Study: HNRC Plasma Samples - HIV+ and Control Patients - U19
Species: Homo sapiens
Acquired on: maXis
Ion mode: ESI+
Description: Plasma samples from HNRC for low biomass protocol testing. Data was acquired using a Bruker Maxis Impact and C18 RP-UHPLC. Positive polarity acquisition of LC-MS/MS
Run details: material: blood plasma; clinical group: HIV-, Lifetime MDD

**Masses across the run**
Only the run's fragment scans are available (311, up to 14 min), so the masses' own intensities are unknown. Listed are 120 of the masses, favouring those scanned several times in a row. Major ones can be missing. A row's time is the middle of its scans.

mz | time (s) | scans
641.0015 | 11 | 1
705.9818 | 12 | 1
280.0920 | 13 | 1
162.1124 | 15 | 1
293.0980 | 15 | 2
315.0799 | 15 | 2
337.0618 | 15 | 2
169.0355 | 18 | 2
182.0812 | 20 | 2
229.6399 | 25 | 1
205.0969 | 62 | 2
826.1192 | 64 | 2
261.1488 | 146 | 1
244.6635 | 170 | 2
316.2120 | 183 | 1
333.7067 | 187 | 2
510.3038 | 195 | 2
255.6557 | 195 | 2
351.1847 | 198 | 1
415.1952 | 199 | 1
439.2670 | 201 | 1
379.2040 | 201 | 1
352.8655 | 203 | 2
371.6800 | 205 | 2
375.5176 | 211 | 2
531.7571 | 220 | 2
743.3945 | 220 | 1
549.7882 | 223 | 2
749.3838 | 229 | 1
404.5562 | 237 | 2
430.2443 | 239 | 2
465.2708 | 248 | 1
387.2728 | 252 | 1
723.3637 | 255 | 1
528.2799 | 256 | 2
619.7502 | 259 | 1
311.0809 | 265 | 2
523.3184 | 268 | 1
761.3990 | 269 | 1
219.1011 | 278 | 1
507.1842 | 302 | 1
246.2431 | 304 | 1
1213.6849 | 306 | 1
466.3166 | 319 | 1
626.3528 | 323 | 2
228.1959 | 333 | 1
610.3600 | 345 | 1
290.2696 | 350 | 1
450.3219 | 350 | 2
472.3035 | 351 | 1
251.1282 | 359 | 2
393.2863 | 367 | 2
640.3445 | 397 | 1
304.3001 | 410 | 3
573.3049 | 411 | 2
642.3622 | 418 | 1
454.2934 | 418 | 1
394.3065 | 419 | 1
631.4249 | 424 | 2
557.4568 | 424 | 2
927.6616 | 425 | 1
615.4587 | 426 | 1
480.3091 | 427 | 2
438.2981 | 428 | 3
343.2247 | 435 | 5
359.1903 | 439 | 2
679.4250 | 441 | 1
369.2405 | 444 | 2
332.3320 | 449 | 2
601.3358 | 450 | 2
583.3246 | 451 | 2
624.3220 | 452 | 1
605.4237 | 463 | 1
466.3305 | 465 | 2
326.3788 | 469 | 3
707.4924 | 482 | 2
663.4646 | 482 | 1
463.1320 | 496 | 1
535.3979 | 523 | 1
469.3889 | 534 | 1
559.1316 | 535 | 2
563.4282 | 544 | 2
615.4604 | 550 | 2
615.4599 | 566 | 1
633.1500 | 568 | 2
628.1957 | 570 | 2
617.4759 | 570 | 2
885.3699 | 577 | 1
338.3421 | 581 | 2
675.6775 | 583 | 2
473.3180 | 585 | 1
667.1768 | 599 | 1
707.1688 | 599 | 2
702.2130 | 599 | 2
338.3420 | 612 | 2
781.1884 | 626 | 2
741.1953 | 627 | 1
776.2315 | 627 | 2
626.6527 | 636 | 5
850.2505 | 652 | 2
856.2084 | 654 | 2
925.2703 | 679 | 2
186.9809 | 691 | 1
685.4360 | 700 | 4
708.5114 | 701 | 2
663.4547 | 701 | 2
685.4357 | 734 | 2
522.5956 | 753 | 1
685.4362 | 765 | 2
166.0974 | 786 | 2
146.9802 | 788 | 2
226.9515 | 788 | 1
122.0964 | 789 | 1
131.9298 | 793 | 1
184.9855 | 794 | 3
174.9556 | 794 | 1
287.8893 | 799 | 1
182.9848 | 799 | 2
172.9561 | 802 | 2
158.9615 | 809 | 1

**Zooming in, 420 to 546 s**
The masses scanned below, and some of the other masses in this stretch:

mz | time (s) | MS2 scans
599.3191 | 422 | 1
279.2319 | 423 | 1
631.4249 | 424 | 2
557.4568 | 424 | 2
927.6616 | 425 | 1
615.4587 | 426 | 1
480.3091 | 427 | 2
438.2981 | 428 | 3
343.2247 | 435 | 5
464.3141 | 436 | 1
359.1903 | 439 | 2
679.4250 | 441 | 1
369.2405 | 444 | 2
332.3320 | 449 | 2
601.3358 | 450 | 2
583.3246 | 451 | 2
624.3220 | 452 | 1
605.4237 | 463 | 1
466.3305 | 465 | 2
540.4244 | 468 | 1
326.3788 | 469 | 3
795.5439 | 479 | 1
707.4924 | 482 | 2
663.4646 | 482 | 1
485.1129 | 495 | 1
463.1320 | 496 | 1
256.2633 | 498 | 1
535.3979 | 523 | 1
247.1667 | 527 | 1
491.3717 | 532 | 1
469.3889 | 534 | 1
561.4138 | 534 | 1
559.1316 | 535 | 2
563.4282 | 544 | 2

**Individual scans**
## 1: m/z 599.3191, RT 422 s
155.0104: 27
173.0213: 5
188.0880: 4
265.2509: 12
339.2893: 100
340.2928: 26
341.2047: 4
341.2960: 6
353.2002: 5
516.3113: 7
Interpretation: Tentative composition C27H52O12P+. This ion alone may not settle the call. (p = 0.56).
Fragment ions:
- 155.0104: C3H8O5P+
- 173.0213: C3H10O6P+
- 339.2893: C21H39O3+

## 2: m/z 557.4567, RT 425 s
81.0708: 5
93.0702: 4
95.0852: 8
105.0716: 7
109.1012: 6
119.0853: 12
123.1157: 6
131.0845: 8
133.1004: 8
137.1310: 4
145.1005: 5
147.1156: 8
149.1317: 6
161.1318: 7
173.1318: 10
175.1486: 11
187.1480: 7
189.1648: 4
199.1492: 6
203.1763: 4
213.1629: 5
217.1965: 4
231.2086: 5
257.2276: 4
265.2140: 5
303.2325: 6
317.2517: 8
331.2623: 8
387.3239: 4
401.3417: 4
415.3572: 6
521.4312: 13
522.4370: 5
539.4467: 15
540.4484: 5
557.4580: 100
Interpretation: Tentative composition C36H61O4+. (p = 0.81).
Fragment ions:
- 81.0708: C6H9+
- 93.0702: C7H9+
- 95.0852: C7H11+
- 109.1012: C8H13+
- 119.0853: C9H11+
- 133.1004: C10H13+
- 145.1005: C11H13+
- 149.1317: C11H17+
- 161.1318: C12H17+
- 173.1318: C13H17+
- 175.1486: C13H19+
- 187.1480: C14H19+
- 189.1648: C14H21+
- 199.1492: C15H19+
- 303.2325: C20H31O2+
- 331.2623: C22H35O2+
- 401.3417: C27H45O2+
- 415.3572: C28H47O2+
- 539.4467: C36H59O3+ (loss of H2O)
- 557.4580: C36H61O4+ (precursor)

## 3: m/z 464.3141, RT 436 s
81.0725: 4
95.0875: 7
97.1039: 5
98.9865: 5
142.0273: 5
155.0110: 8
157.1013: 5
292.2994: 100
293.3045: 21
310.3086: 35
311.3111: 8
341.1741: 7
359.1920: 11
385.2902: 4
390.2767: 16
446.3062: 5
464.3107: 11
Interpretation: Likely the lipid LPE O-18:2 (C23H46NO6P, [M+H]+). A better scan would help confirm this. (p = 0.90).
Fragment ions:
- 142.0273: C2H9NO4P+
- 155.0110: C3H8O5P+
- 157.1013: C12H13+
- 292.2994: C20H38N+
- 390.2767: C20H41NO4P+ (loss of C3H6O2)
- 464.3107: C23H47NO6P+ (precursor)

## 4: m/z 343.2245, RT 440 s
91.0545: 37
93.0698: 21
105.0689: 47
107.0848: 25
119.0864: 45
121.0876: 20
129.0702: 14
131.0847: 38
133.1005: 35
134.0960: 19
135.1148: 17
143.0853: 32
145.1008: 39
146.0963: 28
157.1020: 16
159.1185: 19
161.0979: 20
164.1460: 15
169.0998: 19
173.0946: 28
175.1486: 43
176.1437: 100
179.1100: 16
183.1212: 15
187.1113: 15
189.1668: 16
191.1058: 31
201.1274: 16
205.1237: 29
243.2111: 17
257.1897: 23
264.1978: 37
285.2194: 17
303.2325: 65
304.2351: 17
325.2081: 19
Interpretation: Low-mass fragments fit 145.1008 C11H13+, 143.0853 C11H11+, 134.0960 C9H12N+, 129.0702 C10H9+, 93.0698 C7H9+, 91.0545 C7H7+.

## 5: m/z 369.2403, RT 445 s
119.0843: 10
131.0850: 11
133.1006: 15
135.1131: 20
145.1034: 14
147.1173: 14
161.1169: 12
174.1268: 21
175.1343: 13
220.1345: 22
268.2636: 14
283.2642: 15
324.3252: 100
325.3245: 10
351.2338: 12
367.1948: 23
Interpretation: Composition C22H34NaO3+; not identified further. This ion alone may not settle the call. Some main peaks are unassigned, so the spectrum may be mixed.

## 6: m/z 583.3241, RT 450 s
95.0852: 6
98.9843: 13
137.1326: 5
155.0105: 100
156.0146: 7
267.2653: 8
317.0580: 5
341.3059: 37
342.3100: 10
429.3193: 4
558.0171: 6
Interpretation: Likely the lipid LPI 18:0 (C27H53O12P, [M+H-H2O]+). (p = 0.77).
Fragment ions:
- 95.0852: C7H11+
- 98.9843: H4O4P+
- 137.1326: C10H17+
- 155.0105: C3H8O5P+
- 341.3059: C21H41O3+

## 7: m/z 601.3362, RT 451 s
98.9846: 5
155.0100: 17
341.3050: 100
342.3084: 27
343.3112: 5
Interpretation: Likely the lipid LPI 18:0 (C27H53O12P, [M+H]+). (p = 0.78).
Fragment ions:
- 98.9846: H4O4P+
- 155.0100: C3H8O5P+
- 341.3050: C21H41O3+

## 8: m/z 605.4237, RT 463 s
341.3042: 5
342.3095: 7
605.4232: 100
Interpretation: Composition C30H62NaO10+; not identified further. This ion alone may not settle the call.

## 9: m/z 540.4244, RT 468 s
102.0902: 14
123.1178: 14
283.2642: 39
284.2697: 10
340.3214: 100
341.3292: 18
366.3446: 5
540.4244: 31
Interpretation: C31H58NO6+; most likely C31H57NO6 as [M+H]+. No structure assigned. (p = 0.81). Class: Fatty Acyls.
Fragment ions:
- 123.1178: C9H15+
- 283.2642: C18H35O2+
- 340.3214: C21H42NO2+
- 540.4244: C31H58NO6+ (precursor)
Candidates for C31H57NO6 [M+H]+, with the chance of each:
- CCCCCCCCCCCCCCCC(=O)OCCN1C(C)(C)CC(OC(=O)CCC(=O)O)CC1(C)C (in silico) (23%)
- not listed (77%)

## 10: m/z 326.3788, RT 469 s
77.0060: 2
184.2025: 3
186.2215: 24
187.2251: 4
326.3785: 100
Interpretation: Composition C22H48N+; not identified further. (p = 0.97). Class: Organonitrogen compounds. A better scan would help confirm this.
Fragment ions:
- 186.2215: C12H28N+
- 326.3785: C22H48N+ (precursor)

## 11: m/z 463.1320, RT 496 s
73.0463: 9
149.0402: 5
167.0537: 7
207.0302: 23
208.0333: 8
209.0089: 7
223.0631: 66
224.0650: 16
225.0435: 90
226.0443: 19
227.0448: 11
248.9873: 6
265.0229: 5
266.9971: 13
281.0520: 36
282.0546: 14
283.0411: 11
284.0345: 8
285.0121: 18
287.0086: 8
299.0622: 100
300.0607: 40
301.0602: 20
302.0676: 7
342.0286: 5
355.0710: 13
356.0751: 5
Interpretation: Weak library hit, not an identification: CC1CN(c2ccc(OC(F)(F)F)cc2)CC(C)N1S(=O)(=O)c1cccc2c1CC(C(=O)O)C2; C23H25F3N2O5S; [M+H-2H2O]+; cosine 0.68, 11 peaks.

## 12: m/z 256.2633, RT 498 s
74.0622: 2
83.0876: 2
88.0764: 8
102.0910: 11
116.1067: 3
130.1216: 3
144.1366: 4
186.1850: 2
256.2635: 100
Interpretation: Likely Palmitamide, CCCCCCCCCCCCCCCC(N)=O or a close isomer (C16H33NO, [M+H]+). (p = 0.75). Class: Fatty Acyls.
Fragment ions:
- 88.0764: C4H10NO+
- 102.0910: C5H12NO+
- 116.1067: C6H14NO+
- 186.1850: C11H24NO+ (loss of C5H10)
- 256.2635: C16H34NO+ (precursor)

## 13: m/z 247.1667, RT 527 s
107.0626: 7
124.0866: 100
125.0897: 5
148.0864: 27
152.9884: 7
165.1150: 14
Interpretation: Tentative composition C12H19N6+. (p = 0.74).
Fragment ions:
- 124.0866: C6H10N3+
- 148.0864: C8H10N3+ (loss of C4H9N3)

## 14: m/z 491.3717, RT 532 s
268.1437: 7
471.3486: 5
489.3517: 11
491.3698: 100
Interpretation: Tentative composition C28H52NaO5+. This ion alone may not settle the call.

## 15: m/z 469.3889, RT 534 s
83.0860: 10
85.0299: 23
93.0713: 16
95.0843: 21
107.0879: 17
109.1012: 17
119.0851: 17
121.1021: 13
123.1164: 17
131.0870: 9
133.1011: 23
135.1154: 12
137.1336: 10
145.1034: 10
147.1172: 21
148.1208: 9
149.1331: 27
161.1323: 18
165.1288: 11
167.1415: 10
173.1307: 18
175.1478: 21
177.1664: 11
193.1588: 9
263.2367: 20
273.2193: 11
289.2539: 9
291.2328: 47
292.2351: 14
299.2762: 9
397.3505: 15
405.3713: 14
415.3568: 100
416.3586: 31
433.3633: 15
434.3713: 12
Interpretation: Tentative composition C28H53O5+. A better scan would help confirm this. (p = 0.69).
Fragment ions:
- 83.0860: C6H11+
- 109.1012: C8H13+
- 119.0851: C9H11+
- 121.1021: C9H13+
- 123.1164: C9H15+
- 133.1011: C10H13+
- 147.1172: C11H15+
- 149.1331: C11H17+
- 161.1323: C12H17+
- 175.1478: C13H19+
- 193.1588: C13H21O+
- 263.2367: C18H31O+
- 415.3568: C28H47O2+ (loss of 3 H2O)

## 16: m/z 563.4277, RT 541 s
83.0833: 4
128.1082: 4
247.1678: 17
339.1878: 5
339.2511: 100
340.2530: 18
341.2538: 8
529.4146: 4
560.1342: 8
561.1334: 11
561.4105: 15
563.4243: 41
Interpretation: C32H60NaO6+; most likely C32H60O6 as [M+Na]+. No structure assigned. A better scan would help confirm this. (p = 0.72).
Fragment ions:
- 247.1678: C14H24NaO2+
- 339.2511: C18H36NaO4+
- 563.4243: C32H60NaO6+ (precursor)

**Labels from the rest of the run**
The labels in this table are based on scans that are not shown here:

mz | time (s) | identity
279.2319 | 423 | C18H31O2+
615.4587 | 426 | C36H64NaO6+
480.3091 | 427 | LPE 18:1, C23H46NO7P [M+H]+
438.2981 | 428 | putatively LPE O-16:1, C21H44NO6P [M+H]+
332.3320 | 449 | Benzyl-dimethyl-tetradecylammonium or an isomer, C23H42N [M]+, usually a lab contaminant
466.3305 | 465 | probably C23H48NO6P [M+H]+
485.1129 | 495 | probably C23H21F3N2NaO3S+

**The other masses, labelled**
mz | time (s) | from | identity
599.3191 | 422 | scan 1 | tentatively C27H52O12P+
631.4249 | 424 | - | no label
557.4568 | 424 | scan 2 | tentatively C36H61O4+
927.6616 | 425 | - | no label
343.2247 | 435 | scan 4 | no label
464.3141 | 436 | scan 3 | likely LPE O-18:2, C23H46NO6P [M+H]+
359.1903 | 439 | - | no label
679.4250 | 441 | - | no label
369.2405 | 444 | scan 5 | probably C22H34NaO3+ (the spectrum may be mixed)
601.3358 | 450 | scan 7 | likely LPI 18:0, C27H53O12P [M+H]+
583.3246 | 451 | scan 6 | likely LPI 18:0, C27H53O12P [M+H-H2O]+
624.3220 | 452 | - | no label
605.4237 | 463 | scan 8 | probably C30H62NaO10+
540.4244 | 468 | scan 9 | probably C31H57NO6 [M+H]+
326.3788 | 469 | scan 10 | probably C22H48N+
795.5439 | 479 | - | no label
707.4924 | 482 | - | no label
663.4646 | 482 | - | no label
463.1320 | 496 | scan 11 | no label
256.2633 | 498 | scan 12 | likely Palmitamide or an isomer, C16H33NO [M+H]+, usually a lab contaminant
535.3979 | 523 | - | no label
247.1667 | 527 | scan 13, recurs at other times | tentatively C12H19N6+ (perhaps background, or a peak's tail)
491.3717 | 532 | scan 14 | tentatively C28H52NaO5+
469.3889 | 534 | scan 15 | tentatively C28H53O5+
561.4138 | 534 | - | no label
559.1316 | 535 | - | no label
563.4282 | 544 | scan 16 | probably C32H60O6 [M+Na]+